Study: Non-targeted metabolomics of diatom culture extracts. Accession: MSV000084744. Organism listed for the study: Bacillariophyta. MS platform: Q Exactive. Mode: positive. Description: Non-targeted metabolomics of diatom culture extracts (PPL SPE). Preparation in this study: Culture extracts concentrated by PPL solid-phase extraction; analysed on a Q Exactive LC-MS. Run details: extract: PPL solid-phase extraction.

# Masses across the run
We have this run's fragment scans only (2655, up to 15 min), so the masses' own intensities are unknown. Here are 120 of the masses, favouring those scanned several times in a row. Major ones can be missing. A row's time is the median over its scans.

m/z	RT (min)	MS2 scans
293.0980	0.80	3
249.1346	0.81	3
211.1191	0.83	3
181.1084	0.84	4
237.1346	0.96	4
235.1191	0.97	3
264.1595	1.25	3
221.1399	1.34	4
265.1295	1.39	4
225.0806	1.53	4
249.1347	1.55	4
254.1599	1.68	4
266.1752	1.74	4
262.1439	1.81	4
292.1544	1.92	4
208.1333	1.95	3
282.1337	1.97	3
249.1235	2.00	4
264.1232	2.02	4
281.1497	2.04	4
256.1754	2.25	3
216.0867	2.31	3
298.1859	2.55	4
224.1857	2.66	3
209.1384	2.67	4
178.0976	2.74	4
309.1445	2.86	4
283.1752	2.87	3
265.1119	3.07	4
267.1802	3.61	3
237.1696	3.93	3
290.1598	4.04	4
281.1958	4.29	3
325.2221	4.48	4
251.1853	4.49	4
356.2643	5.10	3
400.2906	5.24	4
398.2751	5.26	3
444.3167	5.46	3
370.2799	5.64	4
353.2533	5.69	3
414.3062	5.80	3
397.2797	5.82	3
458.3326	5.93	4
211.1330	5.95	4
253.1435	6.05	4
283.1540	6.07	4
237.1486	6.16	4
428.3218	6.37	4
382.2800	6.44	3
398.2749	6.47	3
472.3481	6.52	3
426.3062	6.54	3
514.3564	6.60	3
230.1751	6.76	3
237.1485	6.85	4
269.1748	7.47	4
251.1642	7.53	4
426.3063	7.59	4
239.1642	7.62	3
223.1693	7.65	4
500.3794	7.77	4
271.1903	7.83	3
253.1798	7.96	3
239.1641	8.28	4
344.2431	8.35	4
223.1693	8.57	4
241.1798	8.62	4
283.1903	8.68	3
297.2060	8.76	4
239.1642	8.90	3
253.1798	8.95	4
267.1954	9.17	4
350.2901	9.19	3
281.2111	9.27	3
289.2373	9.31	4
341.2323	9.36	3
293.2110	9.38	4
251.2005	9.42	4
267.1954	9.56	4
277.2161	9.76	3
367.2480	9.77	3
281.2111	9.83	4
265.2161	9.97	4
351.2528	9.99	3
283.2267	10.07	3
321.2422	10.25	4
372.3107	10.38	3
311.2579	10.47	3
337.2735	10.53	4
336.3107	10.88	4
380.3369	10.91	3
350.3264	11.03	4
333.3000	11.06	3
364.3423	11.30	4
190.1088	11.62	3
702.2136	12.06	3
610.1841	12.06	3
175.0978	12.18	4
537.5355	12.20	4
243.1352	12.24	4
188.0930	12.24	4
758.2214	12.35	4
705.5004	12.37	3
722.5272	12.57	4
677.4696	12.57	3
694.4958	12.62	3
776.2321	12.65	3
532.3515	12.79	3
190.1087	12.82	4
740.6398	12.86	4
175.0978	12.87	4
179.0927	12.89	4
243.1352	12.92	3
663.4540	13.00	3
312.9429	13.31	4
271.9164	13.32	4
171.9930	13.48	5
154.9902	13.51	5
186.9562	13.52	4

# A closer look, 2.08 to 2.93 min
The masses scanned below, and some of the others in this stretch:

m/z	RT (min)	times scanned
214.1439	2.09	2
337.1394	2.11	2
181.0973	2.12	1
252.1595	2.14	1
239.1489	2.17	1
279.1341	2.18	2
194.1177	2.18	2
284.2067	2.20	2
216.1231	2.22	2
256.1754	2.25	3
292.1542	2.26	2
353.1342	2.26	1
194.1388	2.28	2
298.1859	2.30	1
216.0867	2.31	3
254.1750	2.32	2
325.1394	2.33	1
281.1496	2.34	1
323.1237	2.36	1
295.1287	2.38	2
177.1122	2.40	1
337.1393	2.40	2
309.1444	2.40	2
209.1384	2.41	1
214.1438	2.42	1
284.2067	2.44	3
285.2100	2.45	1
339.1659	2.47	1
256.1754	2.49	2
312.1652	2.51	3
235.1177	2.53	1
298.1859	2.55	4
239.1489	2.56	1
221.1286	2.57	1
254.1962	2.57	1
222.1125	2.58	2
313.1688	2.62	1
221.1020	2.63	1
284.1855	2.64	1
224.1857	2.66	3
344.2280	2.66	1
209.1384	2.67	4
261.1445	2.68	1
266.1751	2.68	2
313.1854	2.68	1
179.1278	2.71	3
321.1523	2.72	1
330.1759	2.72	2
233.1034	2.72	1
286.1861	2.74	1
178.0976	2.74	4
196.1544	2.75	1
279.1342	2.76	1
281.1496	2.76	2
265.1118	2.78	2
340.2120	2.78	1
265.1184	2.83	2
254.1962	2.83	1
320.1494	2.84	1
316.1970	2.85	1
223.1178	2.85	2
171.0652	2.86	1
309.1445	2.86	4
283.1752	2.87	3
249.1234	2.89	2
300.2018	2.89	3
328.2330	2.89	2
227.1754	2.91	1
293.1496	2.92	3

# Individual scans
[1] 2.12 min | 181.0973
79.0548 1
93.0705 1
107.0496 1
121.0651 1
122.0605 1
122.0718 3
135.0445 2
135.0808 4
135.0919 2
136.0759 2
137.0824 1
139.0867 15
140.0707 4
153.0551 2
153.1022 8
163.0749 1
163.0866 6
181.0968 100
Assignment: The ion is C9H13N2O2+. Confidence 1.00.

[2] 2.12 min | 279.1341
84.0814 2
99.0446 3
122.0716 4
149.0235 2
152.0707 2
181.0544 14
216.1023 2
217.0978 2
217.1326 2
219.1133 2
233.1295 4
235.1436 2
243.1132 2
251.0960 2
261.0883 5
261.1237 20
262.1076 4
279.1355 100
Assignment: Peaks explained: 262.1076 C14H16NO4+, 261.1237 C14H17N2O3+, 233.1295 C13H17N2O2+, 99.0446 C5H7O2+. The ion is C14H19N2O4+. Confidence 0.91.

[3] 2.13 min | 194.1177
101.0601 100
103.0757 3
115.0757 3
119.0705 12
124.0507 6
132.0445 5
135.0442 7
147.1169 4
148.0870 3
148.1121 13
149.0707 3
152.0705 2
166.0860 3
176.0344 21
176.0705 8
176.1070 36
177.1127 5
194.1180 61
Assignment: The ion is C11H16NO2+. Confidence 1.00.

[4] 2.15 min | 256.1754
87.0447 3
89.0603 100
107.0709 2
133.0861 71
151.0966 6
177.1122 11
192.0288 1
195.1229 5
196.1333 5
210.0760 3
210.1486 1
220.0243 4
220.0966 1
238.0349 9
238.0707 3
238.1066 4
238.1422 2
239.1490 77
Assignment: [M+NH4]+ of C10H22O6: pentaethylene glycol, OCCOCCOCCOCCOCCO. Confidence 0.91.
Candidates for C10H22O6 [M+NH4]+, with the chance of each:
  pentaethylene glycol, OCCOCCOCCOCCOCCO 91%
  not listed 9%

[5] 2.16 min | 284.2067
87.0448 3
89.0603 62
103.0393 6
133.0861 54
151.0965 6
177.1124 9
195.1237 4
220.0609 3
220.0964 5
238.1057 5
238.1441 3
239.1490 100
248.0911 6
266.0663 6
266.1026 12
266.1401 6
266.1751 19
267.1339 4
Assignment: Likely formula C12H26O6 ([M+NH4]+, ion C12H30NO6+). Confidence 0.92.
Candidates for C12H26O6 [M+NH4]+, with the chance of each:
  3,6,9,12,15-Pentaoxaheptadecan-1-ol, CCOCCOCCOCCOCCOCCO 41%
  not listed 59%

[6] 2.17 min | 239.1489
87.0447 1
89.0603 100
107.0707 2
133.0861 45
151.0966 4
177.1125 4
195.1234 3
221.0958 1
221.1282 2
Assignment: Appears at about the same time as scan 4, and the two masses fit one molecule, C10H22O6, as [M+NH4]+ there and [M+H]+ here. The ion is then C10H23O6+.

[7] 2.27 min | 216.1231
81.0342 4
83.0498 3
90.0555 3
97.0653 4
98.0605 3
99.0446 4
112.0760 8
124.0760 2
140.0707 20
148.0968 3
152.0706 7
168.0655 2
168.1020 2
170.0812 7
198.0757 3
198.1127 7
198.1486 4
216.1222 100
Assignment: The ion is C10H18NO4+. Confidence 1.00.

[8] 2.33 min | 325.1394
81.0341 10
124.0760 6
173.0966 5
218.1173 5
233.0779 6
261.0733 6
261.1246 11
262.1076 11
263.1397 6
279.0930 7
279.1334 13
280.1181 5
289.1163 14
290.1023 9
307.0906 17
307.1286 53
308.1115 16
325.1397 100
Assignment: The ion is C15H21N2O6+. Confidence 0.99.

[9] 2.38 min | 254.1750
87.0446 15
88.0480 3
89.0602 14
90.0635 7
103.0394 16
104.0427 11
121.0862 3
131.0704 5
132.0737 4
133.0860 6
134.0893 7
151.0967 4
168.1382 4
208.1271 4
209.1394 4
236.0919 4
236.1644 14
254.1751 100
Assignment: The ion is C14H24NO3+. Confidence 0.97.

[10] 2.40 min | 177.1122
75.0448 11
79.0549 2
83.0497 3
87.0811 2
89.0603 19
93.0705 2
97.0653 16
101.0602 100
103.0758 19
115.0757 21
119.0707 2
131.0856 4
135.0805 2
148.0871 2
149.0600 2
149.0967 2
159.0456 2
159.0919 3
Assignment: Likely formula C8H16O4 ([M+H]+, ion C8H17O4+). Confidence 0.83.

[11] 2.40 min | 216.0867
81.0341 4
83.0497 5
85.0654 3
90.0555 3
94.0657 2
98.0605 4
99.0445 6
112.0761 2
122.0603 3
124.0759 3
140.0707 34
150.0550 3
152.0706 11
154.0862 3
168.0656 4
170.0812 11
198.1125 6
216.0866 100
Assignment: Assigned ions: 170.0812 C8H12NO3+, 152.0706 C8H10NO2+, 140.0707 C7H10NO2+, 99.0445 C5H7O2+. The ion is C9H14NO5+. Confidence 1.00.

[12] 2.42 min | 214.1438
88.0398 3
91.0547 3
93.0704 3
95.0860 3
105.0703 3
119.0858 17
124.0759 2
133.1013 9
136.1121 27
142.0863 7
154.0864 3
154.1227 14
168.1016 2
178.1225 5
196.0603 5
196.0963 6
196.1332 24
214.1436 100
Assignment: The ion is C11H20NO3+. Confidence 1.00.

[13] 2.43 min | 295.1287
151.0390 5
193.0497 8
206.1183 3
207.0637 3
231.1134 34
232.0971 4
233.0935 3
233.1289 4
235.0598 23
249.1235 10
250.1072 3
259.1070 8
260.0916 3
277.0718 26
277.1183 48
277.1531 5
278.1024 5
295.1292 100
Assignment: The ion is C14H19N2O5+. Confidence 1.00.

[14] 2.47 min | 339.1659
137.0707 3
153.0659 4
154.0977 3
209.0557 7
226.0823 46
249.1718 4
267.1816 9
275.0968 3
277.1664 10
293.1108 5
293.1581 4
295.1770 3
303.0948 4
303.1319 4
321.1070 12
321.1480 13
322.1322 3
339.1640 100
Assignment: Formula candidates: C15H23N4O5+ 0.40. Fragments with one fitting formula: 154.0977 C7H12N3O+, 153.0659 C7H9N2O2+, 137.0707 C7H9N2O+.

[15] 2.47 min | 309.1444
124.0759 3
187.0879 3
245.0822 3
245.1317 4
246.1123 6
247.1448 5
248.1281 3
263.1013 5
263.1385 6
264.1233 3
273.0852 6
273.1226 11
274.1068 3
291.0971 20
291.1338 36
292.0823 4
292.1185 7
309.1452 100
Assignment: The ion is C15H21N2O5+. Confidence 0.99.

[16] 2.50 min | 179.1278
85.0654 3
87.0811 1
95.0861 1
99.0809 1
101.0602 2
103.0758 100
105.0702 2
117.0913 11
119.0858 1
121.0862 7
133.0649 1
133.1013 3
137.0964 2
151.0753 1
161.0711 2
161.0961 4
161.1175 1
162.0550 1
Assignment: The ion is C8H19O4+. Confidence 1.00.

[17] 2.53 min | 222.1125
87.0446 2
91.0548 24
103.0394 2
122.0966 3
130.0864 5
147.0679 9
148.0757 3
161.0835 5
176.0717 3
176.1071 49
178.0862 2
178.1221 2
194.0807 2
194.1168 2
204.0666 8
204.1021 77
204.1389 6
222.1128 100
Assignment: Likely formula C12H15NO3 ([M+H]+, ion C12H16NO3+). Confidence 0.88.

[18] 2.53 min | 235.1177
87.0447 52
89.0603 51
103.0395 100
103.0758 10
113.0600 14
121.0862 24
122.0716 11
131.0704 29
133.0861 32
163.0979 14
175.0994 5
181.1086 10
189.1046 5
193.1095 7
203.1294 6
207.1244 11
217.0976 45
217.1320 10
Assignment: Assigned product ions: 103.0395 C4H7O3+, 89.0603 C4H9O2+, 87.0447 C4H7O2+. The ion is C10H19O6+. Confidence 0.99.
Candidates, with the chance of each:
  O=C1COCCOCCOCCOCCO1 as [M+H]+ (in silico) 12%
  O=C(CO)OCCOCCOCCOCCO as [M+H-H2O]+ 5%
  not listed 83%

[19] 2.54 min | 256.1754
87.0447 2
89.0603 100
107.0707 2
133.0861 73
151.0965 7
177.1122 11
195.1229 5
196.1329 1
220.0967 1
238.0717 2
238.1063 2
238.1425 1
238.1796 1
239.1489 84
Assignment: [M+NH4]+ of C10H22O6: pentaethylene glycol, OCCOCCOCCOCCOCCO. Confidence 0.91.
Candidates for C10H22O6 [M+NH4]+, with the chance of each:
  pentaethylene glycol, OCCOCCOCCOCCOCCO 91%
  not listed 9%

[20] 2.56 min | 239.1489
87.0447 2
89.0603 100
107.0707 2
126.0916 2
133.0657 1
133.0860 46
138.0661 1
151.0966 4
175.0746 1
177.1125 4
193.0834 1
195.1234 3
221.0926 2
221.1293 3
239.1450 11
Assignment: Appears at about the same time as scan 19, and the two masses fit one molecule, C10H22O6, as [M+NH4]+ there and [M+H]+ here. The ion is then C10H23O6+.

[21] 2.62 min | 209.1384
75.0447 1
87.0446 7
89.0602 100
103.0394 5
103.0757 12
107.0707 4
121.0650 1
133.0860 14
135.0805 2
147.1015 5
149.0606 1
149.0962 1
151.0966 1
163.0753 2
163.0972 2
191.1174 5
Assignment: Fragment formulas: 147.1015 C7H15O3+, 133.0860 C6H13O3+, 103.0757 C5H11O2+, 103.0394 C4H7O3+, 89.0602 C4H9O2+, 87.0446 C4H7O2+. The ion is C9H21O5+. Confidence 1.00.

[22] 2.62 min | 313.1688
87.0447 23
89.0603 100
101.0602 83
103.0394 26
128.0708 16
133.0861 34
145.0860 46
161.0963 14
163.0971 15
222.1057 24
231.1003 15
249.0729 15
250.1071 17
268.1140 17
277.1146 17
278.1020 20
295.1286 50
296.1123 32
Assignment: Tentative composition C12H26NO8+. What was isolated is the M+1 isotope of that ion. Confidence 0.50.

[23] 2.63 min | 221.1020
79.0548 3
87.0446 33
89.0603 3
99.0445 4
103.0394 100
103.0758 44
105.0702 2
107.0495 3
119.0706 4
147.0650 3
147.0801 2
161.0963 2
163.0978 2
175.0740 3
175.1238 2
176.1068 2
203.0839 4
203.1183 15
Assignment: Assigned ions: 103.0758 C5H11O2+, 103.0394 C4H7O3+, 99.0445 C5H7O2+, 87.0446 C4H7O2+. The ion is C9H17O6+. Confidence 1.00.

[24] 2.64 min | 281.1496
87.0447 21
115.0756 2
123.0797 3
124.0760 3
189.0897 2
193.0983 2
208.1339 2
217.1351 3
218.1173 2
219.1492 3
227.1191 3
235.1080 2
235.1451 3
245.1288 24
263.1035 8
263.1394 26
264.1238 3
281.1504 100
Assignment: The ion is C14H21N2O4+. Confidence 0.91.

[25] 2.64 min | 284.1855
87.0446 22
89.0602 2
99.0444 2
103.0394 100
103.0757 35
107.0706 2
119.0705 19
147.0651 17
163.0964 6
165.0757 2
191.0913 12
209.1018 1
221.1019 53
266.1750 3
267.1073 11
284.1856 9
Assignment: The ion is C15H26NO4+. Confidence 0.91.

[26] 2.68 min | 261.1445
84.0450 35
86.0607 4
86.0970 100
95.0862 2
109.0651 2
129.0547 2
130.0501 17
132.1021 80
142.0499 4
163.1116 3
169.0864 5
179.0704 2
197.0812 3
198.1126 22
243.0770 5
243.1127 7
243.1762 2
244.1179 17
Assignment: The precursor loses C5H7NO3 (pyroglutamic acid) to 132.1021. Diagnostic: 86.0970 leucine/isoleucine immonium. gamma-Glutamylleucine, C11H20N2O5, [M+H]+, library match (level 2). SMILES CC(C)CC(NC(=O)CCC(N)C(=O)O)C(=O)O Stereochemistry is not determined.

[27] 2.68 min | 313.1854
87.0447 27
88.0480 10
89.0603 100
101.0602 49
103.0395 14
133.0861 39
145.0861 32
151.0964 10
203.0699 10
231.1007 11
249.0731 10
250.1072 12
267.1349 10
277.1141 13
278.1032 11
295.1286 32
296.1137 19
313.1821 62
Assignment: Formula candidates: C13H29O8+ 0.63. Top candidate: [M+H]+ of C13H28O8. Fragments with one fitting formula: 133.0861 C6H13O3+, 103.0395 C4H7O3+, 101.0602 C5H9O2+, 89.0603 C4H9O2+, 87.0447 C4H7O2+.

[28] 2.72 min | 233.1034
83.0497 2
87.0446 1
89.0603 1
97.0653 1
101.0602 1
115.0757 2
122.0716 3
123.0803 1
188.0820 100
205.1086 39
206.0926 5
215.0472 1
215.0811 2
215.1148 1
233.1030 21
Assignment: Assigned product ions: 206.0926 C10H12N3O2+, 205.1086 C10H13N4O+, 188.0820 C10H10N3O+. The ion is C11H13N4O2+. Confidence 0.98.

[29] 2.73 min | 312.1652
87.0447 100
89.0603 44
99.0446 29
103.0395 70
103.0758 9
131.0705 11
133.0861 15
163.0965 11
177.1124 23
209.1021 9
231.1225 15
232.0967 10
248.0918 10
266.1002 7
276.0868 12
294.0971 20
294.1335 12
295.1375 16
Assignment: Fragment formulas: 103.0395 C4H7O3+, 99.0446 C5H7O2+, 89.0603 C4H9O2+, 87.0447 C4H7O2+. Likely formula C12H22O8 ([M+NH4]+, ion C12H26NO8+). Confidence 0.96.
Candidates for C12H22O8 [M+NH4]+, with the chance of each:
  COC(=O)CCOCCOCCOCCOCC(=O)O 10%
  not listed 90%

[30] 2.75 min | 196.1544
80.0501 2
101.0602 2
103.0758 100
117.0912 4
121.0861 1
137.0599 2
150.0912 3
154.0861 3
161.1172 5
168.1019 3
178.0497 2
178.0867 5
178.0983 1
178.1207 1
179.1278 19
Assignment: Likely formula C8H18O4 ([M+NH4]+, ion C8H22NO4+). Confidence 0.98.
Candidates for C8H18O4 [M+NH4]+, with the chance of each:
  2-(2-(2-ethoxyethoxy)ethoxy)ethanol, COCCOCCOCCOC 8%
  3-[3-(2-hydroxyethoxy)propoxy]propan-1-ol, OCCCOCCCOCCO 3%
  1-[1-(2-hydroxyethoxy)propan-2-yloxy]propan-2-ol, CC(O)COC(C)COCCO (in silico) 3%
  not listed 86%

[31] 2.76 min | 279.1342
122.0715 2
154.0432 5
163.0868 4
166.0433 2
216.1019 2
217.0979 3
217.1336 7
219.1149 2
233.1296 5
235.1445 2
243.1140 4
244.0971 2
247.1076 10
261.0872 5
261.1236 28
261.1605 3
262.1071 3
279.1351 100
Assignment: The ion is C14H19N2O4+. Confidence 0.91.

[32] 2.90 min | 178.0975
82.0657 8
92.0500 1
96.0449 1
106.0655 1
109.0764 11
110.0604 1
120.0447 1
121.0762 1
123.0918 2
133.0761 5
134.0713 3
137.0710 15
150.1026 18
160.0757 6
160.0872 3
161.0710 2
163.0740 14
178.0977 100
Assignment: Fragments: 150.1026 C8H12N3+, 137.0710 C7H9N2O+, 109.0764 C6H9N2+, 82.0657 C5H8N+. The ion is C9H12N3O+. Confidence 1.00.

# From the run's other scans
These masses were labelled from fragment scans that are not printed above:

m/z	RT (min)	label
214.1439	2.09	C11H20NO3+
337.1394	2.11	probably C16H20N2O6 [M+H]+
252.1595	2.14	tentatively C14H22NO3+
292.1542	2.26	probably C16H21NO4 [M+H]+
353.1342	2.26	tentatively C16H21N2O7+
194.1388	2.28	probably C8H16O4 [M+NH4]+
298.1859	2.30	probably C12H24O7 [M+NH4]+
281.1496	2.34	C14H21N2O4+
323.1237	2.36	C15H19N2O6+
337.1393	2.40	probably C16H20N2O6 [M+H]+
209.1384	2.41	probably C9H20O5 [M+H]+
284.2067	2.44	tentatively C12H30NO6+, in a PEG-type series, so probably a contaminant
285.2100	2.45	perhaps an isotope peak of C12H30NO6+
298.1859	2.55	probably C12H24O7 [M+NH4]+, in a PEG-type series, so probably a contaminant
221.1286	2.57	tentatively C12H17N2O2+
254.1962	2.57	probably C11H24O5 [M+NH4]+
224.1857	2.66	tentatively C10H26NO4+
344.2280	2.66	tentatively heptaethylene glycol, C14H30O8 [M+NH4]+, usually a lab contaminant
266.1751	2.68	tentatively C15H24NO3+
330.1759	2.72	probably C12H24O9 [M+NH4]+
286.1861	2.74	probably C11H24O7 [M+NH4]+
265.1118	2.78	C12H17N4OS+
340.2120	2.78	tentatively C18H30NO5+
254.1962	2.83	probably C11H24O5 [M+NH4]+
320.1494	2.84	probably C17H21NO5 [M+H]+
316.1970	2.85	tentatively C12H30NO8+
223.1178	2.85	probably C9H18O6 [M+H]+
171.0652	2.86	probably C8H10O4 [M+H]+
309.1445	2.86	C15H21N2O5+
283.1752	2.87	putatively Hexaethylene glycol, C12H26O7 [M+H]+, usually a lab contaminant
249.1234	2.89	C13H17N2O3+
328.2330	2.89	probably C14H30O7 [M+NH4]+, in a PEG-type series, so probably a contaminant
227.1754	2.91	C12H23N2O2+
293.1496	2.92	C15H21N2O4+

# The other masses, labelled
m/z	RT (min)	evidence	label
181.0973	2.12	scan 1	C9H13N2O2+
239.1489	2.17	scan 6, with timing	probably [M+H]+ of the molecule that gives 256.1754 (pentaethylene glycol), usually a lab contaminant
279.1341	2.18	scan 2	C14H19N2O4+
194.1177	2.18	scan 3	C11H16NO2+
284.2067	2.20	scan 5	probably C12H26O6 [M+NH4]+
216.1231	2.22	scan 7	C10H18NO4+
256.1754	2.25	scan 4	pentaethylene glycol, C10H22O6 [M+NH4]+, usually a lab contaminant
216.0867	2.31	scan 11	C9H14NO5+
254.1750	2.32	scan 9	C14H24NO3+
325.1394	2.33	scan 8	C15H21N2O6+
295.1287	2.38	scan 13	C14H19N2O5+
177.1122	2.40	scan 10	probably C8H16O4 [M+H]+
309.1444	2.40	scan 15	C15H21N2O5+
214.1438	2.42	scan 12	C11H20NO3+
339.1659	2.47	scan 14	unlabelled
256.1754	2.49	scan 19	pentaethylene glycol, C10H22O6 [M+NH4]+, usually a lab contaminant
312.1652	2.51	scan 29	probably C12H22O8 [M+NH4]+
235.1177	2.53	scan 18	C10H19O6+
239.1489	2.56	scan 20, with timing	probably [M+H]+ of the molecule that gives 256.1754 (pentaethylene glycol), usually a lab contaminant
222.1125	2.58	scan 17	probably C12H15NO3 [M+H]+
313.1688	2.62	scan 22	perhaps an isotope peak of C12H26NO8+
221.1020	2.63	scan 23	C9H17O6+
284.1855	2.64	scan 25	C15H26NO4+
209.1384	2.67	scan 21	C9H21O5+
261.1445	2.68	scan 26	putatively gamma-Glutamylleucine or an isomer, C11H20N2O5 [M+H]+
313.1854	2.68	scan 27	unlabelled
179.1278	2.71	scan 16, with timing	probably [M+H]+ of the molecule that gives 196.1544 (C8H18O4)
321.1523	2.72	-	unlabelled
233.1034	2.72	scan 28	C11H13N4O2+
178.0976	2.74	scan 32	C9H12N3O+
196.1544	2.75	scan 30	probably C8H18O4 [M+NH4]+
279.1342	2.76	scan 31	C14H19N2O4+
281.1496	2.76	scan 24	C14H21N2O4+
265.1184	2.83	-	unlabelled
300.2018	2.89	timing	probably [M+NH4]+ of the molecule that gives 283.1752 (putatively Hexaethylene glycol), usually a lab contaminant

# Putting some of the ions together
- At 2.25 min, 2 masses probably come from one molecule, pentaethylene glycol (C10H22O6), usually a lab contaminant: 256.1754 [M+NH4]+ and 239.1489 [M+H]+.
- At 2.49 min, 2 masses probably come from one molecule, pentaethylene glycol (C10H22O6), usually a lab contaminant: 256.1754 [M+NH4]+ and 239.1489 [M+H]+.
- At 2.75 min, 2 masses probably come from one molecule, C8H18O4: 196.1544 [M+NH4]+ and 179.1278 [M+H]+.
- At 2.87 min, 2 masses probably come from one molecule, putatively Hexaethylene glycol (C12H26O7), usually a lab contaminant: 283.1752 [M+H]+ and 300.2018 [M+NH4]+.